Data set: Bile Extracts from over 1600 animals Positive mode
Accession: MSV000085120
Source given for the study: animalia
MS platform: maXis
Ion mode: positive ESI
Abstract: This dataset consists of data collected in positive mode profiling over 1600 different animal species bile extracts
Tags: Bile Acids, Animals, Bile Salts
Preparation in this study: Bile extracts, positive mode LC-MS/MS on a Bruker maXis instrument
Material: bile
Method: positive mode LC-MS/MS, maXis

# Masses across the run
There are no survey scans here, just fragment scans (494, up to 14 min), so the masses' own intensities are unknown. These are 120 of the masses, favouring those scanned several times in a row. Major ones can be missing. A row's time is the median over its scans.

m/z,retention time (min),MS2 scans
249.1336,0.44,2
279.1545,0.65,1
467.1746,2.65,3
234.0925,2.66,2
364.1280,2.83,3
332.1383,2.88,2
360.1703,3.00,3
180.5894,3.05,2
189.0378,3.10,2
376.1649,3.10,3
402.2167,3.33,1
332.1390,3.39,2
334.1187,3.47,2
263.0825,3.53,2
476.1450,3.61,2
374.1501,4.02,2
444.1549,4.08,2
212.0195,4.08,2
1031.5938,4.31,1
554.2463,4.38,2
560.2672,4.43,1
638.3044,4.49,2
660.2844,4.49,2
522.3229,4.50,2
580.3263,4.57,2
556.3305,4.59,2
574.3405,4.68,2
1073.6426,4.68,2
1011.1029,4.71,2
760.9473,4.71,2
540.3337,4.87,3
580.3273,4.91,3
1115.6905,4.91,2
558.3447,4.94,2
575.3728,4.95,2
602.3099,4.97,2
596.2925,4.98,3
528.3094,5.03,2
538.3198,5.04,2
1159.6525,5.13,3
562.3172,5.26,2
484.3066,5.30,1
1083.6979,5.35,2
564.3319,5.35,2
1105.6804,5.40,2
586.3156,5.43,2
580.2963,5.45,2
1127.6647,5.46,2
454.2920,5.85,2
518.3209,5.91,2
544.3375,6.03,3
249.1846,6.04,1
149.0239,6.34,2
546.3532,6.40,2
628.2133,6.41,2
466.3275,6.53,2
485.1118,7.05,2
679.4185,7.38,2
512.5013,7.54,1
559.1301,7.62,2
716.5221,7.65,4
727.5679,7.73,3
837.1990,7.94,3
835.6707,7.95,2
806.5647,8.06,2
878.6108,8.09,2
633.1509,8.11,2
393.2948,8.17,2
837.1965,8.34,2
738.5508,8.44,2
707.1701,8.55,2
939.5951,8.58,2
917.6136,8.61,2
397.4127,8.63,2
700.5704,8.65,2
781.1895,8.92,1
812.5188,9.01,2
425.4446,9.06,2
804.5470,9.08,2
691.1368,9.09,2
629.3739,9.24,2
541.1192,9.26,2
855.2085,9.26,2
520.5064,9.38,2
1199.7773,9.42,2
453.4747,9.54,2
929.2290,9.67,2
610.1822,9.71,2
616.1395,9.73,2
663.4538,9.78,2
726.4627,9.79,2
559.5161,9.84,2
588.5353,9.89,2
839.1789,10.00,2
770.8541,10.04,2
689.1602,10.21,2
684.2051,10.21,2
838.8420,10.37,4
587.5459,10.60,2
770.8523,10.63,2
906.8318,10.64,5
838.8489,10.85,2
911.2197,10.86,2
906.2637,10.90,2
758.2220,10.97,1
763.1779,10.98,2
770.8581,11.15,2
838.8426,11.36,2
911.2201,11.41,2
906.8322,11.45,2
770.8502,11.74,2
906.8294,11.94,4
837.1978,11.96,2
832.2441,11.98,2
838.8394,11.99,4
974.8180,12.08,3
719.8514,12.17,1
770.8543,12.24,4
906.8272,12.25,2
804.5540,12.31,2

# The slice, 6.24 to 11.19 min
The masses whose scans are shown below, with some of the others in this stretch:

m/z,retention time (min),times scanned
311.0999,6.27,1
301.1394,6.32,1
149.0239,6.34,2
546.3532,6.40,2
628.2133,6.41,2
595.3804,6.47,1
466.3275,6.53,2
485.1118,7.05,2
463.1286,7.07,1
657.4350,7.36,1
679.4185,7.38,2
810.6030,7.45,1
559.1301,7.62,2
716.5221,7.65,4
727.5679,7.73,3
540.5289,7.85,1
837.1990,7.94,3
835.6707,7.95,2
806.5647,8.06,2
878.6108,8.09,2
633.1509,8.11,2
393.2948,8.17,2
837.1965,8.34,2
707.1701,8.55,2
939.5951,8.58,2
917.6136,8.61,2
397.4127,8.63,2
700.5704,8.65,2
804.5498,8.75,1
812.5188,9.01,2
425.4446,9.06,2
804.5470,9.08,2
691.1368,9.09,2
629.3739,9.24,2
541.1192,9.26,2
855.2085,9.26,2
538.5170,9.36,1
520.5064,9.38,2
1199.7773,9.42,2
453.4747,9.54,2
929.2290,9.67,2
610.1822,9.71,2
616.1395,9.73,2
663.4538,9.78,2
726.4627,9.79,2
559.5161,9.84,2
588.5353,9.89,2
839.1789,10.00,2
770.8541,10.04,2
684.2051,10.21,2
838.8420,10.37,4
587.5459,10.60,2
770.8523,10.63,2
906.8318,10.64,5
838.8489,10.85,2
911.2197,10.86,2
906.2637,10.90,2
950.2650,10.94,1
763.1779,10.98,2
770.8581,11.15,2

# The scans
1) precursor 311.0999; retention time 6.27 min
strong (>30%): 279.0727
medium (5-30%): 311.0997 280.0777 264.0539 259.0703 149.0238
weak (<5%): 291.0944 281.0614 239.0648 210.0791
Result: Tentatively COC(=O)c1cccnc1Nc1cccc(C(F)(F)F)c1C (C15H13F3N2O2, [M+H]+).
Peak assignments:
311.0997: C15H14F3N2O2+ (precursor)
279.0727: C14H10F3N2O+ loss of CH4O
259.0703: C11H10F3N2O2+ loss of C4H4
Structure candidates for C15H13F3N2O2 [M+H]+, most likely first:
COC(=O)c1cccnc1Nc1cccc(C(F)(F)F)c1C (0.53)
none of these (0.47)

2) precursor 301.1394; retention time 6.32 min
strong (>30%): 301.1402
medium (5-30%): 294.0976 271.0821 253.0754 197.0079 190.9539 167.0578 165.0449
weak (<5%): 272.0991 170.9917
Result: Best ion formula, uncertain: C16H22NaO4+. A better scan would help confirm this.

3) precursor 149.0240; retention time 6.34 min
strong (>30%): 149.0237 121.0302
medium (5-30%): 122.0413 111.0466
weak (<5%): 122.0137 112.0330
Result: Best ion formula, uncertain: C8H5O3+. A better scan would help confirm this.

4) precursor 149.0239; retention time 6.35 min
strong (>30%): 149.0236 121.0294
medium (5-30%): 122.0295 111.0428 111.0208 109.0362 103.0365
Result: The ion is C8H5O3+. A better scan would help confirm this.
Peak assignments:
149.0236: C8H5O3+ (precursor)
121.0294: C7H5O2+ loss of CO

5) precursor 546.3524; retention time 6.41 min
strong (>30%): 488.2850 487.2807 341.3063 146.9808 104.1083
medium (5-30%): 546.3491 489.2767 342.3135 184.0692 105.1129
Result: [M+Na]+ of C26H54NO7P. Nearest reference: LPC 18:0; the fit is partial.
Peak assignments:
546.3491: C26H54NNaO7P+ (precursor)
487.2807: C23H45NaO7P+ loss of C3H9N
341.3063: C21H41O3+
146.9808: C2H5NaO4P+
104.1083: C5H14NO+

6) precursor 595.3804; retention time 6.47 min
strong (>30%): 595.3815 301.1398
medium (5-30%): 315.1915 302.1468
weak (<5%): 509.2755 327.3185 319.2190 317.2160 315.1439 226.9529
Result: [M+Na]+ of C31H56O9; a weak lead is CCCCCCCCCc1ccc(OCCOCCOCCOCCOCCOCCOCCOCCO)cc1 or something close to it. This ion alone may not settle the call.
Peak assignments:
595.3815: C31H56NaO9+ (precursor)
315.1915: C18H28NaO3+

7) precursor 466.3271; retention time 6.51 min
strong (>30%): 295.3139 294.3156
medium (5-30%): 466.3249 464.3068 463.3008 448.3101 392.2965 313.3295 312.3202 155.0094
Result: A weak lead: LPE O-18:1, C23H48NO6P, [M+H]+. A better scan would help confirm this.
Peak assignments:
466.3249: C23H49NO6P+ (precursor)
294.3156: C20H40N+
155.0094: C3H8O5P+

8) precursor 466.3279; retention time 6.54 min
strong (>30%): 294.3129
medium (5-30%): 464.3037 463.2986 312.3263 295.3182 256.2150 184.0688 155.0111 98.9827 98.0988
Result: A weak lead: LPE O-18:1, C23H48NO6P, [M+H]+. A better scan would help confirm this.
Peak assignments:
312.3263: C20H42NO+
294.3129: C20H40N+
98.9827: H4O4P+

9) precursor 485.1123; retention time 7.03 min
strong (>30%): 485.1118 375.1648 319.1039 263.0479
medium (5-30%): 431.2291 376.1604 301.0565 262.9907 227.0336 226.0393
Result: Best ion formula, uncertain: C23H21F3N2NaO3S+. This ion alone may not settle the call.

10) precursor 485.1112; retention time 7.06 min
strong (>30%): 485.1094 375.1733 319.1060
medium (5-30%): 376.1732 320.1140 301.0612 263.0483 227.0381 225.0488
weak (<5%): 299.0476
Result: The ion is C23H21F3N2NaO3S+. This ion alone may not settle the call.

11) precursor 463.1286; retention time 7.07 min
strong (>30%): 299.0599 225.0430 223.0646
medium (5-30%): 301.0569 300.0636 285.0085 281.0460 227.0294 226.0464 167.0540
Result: Likely siloxane background ion.

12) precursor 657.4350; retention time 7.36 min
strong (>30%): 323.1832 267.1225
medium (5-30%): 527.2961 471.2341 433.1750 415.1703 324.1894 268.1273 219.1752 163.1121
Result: Tentatively CC(C)(C)c1cc(CCC(=O)OCC(CO)(CO)COC(=O)CCc2cc(C(C)(C)C)c(O)c(C(C)(C)C)c2)cc(C(C)(C)C)c1O (C39H60O8, [M+H]+).
Peak assignments:
527.2961: C31H43O7+
471.2341: C27H35O7+
323.1832: C18H27O5+
267.1225: C14H19O5+
219.1752: C15H23O+
163.1121: C11H15O+
Structure candidates for C39H60O8 [M+H]+, most likely first:
CC(C)(C)c1cc(CCC(=O)OCC(CO)(CO)COC(=O)CCc2cc(C(C)(C)C)c(O)c(C(C)(C)C)c2)cc(C(C)(C)C)c1O (0.63)
CC(C)(C)c1cc(CCC(=O)OCC(C)(COC(=O)CCc2cc(C(C)(C)C)c(O)c(C(C)(C)C)c2)C(O)O)cc(C(C)(C)C)c1O (0.07)
none of these (0.30)

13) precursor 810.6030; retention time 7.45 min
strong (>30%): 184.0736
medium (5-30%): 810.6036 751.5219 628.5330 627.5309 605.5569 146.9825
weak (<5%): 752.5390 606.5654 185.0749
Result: The ion is C44H86NNaO8P+.
Peak assignments:
810.6036: C44H86NNaO8P+ (precursor)
751.5219: C41H77NaO8P+ loss of C3H9N

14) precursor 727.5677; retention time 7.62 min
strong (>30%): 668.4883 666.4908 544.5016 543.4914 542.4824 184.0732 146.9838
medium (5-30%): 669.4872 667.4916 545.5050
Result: Best ion formula, uncertain: C39H81N2NaO6P+.
Peak assignments:
669.4872: C35H71N2NaO6P+ loss of C4H10
146.9838: C4H4O4P+

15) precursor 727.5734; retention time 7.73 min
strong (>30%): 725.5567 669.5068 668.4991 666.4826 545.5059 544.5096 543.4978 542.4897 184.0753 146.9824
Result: Ion C39H81N2NaO6P+, likely [M+Na]+ of C39H81N2O6P; structure open.
Peak assignments:
668.4991: C36H72NNaO6P+ loss of C3H9N
184.0753: C12H10NO+

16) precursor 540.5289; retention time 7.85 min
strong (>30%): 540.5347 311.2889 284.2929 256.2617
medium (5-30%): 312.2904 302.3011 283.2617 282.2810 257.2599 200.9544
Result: The ion is C34H70NO3+.
Peak assignments:
540.5347: C34H70NO3+ (precursor)
284.2929: C18H38NO+
283.2617: C18H35O2+
282.2810: C18H36NO+
256.2617: C16H34NO+

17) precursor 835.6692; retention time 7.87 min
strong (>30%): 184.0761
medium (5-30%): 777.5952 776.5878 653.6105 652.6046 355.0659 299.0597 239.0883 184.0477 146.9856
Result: Best ion formula, uncertain: C49H92N2O6P+.
Peak assignments:
777.5952: C45H82N2O6P+ loss of C4H10
776.5878: C46H83NO6P+ loss of C3H9N
652.6046: C44H78NO2+
184.0761: C12H10NO+

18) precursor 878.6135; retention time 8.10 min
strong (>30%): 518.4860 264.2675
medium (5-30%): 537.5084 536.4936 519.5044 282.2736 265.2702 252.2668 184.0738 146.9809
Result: A weak lead: Hex2Cer 34:1;O3, C46H87NO14, [M+H]+.
Peak assignments:
264.2675: C18H34N+
252.2668: C17H34N+

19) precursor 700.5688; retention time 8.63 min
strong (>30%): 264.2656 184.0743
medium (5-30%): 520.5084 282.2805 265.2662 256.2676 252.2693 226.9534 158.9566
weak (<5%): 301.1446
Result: Level 3: HexCer 18:1;O2/16:0 | C40H77NO8 | [M+H]+.
Peak assignments:
520.5084: C34H66NO2+
301.1446: C18H21O4+
282.2805: C18H36NO+
264.2656: C18H34N+
252.2693: C17H34N+

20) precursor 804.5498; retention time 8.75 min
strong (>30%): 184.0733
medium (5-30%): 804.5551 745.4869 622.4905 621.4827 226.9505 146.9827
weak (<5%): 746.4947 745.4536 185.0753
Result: Lipid PC 38:7 (C46H78NO8P, [M+H]+); chains and positions are not fixed.
Peak assignments:
804.5551: C46H79NO8P+ (precursor)
622.4905: C37H69NO4P+
184.0733: C5H15NO4P+
146.9827: C4H4O4P+

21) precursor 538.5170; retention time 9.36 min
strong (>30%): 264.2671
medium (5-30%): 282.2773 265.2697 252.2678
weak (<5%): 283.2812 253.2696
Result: [M+H]+ of Cer 18:1;O2/16:0, C34H67NO3 (rule-based lipid annotation).
Peak assignments:
282.2773: C18H36NO+
264.2671: C18H34N+
252.2678: C17H34N+

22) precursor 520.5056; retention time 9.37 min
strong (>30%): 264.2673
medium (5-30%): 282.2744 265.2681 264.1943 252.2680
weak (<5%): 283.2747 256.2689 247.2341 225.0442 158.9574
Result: [M+H-H2O]+ of Cer 18:1;O2/16:0, C34H67NO3 (rule-based lipid annotation).
Peak assignments:
264.2673: C18H34N+
252.2680: C17H34N+

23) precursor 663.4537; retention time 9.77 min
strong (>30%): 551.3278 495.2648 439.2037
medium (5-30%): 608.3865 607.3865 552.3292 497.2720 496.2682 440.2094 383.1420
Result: [M+H]+, C42H63O4P, CC(C)(C)c1ccc(OP(=O)(Oc2ccc(C(C)(C)C)cc2C(C)(C)C)Oc2ccc(C(C)(C)C)cc2C(C)(C)C)c(C(C)(C)C)c1, Tris(2,4-di-tert-butylphenyl)phosphate [level 2].
Peak assignments:
607.3865: C38H56O4P+ loss of C4H8
551.3278: C34H48O4P+
495.2648: C30H40O4P+
439.2037: C26H32O4P+
383.1420: C22H24O4P+

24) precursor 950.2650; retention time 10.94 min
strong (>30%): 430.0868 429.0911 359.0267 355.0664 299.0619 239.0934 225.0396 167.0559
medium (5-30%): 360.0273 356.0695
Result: Likely siloxane background ion.

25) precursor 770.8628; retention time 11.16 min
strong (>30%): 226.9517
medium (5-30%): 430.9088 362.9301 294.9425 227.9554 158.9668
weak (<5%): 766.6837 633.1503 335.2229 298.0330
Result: Likely salt cluster ion: C11H7O18F6Na10+.

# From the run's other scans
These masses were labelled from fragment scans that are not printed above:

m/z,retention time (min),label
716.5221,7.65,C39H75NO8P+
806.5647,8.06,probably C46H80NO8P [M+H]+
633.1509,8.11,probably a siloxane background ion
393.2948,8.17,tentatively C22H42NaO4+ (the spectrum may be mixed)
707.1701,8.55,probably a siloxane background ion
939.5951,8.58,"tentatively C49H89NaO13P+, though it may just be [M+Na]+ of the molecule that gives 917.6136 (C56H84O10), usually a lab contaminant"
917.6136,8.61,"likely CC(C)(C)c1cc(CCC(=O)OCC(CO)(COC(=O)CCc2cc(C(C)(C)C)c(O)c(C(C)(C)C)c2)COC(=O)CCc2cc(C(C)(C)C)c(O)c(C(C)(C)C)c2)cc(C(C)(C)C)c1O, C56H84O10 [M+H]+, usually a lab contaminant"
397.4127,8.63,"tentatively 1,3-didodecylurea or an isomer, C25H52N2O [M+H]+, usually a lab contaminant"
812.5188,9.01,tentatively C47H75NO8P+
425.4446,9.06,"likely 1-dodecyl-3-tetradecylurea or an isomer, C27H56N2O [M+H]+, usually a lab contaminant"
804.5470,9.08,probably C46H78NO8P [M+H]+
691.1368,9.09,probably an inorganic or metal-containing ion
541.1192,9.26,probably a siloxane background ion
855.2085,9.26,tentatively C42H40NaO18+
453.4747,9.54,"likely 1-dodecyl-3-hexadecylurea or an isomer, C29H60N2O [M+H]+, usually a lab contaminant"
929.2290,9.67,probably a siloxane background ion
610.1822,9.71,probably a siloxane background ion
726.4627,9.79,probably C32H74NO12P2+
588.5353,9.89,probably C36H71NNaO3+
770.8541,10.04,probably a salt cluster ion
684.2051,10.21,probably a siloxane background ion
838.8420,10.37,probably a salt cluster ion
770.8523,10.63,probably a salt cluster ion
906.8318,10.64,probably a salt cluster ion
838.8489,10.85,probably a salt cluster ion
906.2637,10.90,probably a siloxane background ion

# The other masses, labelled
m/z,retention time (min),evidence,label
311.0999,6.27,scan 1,"tentatively COC(=O)c1cccnc1Nc1cccc(C(F)(F)F)c1C, C15H13F3N2O2 [M+H]+"
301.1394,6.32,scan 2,tentatively C16H22NaO4+
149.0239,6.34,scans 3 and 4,tentatively C8H5O3+
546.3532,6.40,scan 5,"tentatively LPC 18:0 or an isomer, C26H54NO7P [M+Na]+"
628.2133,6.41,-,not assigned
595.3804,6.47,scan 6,"tentatively CCCCCCCCCc1ccc(OCCOCCOCCOCCOCCOCCOCCOCCO)cc1 or an isomer, C31H56O9 [M+Na]+, usually a lab contaminant"
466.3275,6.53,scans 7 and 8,"tentatively LPE O-18:1, C23H48NO6P [M+H]+"
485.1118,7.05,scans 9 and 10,tentatively C23H21F3N2NaO3S+
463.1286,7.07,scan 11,probably a siloxane background ion
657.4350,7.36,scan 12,"tentatively CC(C)(C)c1cc(CCC(=O)OCC(CO)(CO)COC(=O)CCc2cc(C(C)(C)C)c(O)c(C(C)(C)C)c2)cc(C(C)(C)C)c1O, C39H60O8 [M+H]+, usually a lab contaminant"
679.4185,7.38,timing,"probably [M+Na]+ of the molecule that gives 657.4350 (C39H60O8), usually a lab contaminant"
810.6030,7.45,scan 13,C44H86NNaO8P+
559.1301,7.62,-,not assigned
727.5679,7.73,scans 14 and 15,probably C39H81N2O6P [M+Na]+
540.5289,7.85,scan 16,C34H70NO3+
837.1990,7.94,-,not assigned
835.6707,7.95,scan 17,tentatively C49H92N2O6P+
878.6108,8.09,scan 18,"tentatively Hex2Cer 34:1;O3, C46H87NO14 [M+H]+"
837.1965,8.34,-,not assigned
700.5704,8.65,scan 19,"HexCer 18:1;O2/16:0, C40H77NO8 [M+H]+"
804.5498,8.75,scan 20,"PC 38:7, C46H78NO8P [M+H]+"
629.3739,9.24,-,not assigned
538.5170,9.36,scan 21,"Cer 18:1;O2/16:0, C34H67NO3 [M+H]+"
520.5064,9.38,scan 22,"Cer 18:1;O2/16:0, C34H67NO3 [M+H-H2O]+"
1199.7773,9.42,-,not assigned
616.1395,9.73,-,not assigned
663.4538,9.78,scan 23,"putatively Tris(2,4-di-tert-butylphenyl)phosphate, C42H63O4P [M+H]+, usually a lab contaminant"
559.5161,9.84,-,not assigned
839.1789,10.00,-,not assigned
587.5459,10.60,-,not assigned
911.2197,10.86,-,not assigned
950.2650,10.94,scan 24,probably a siloxane background ion
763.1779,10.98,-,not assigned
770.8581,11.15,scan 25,probably a salt cluster ion

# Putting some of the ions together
- At 7.36 min, 2 masses probably come from one molecule, tentatively CC(C)(C)c1cc(CCC(=O)OCC(CO)(CO)COC(=O)CCc2cc(C(C)(C)C)c(O)c(C(C)(C)C)c2)cc(C(C)(C)C)c1O (C39H60O8), usually a lab contaminant: 657.4350 [M+H]+ and 679.4185 [M+Na]+.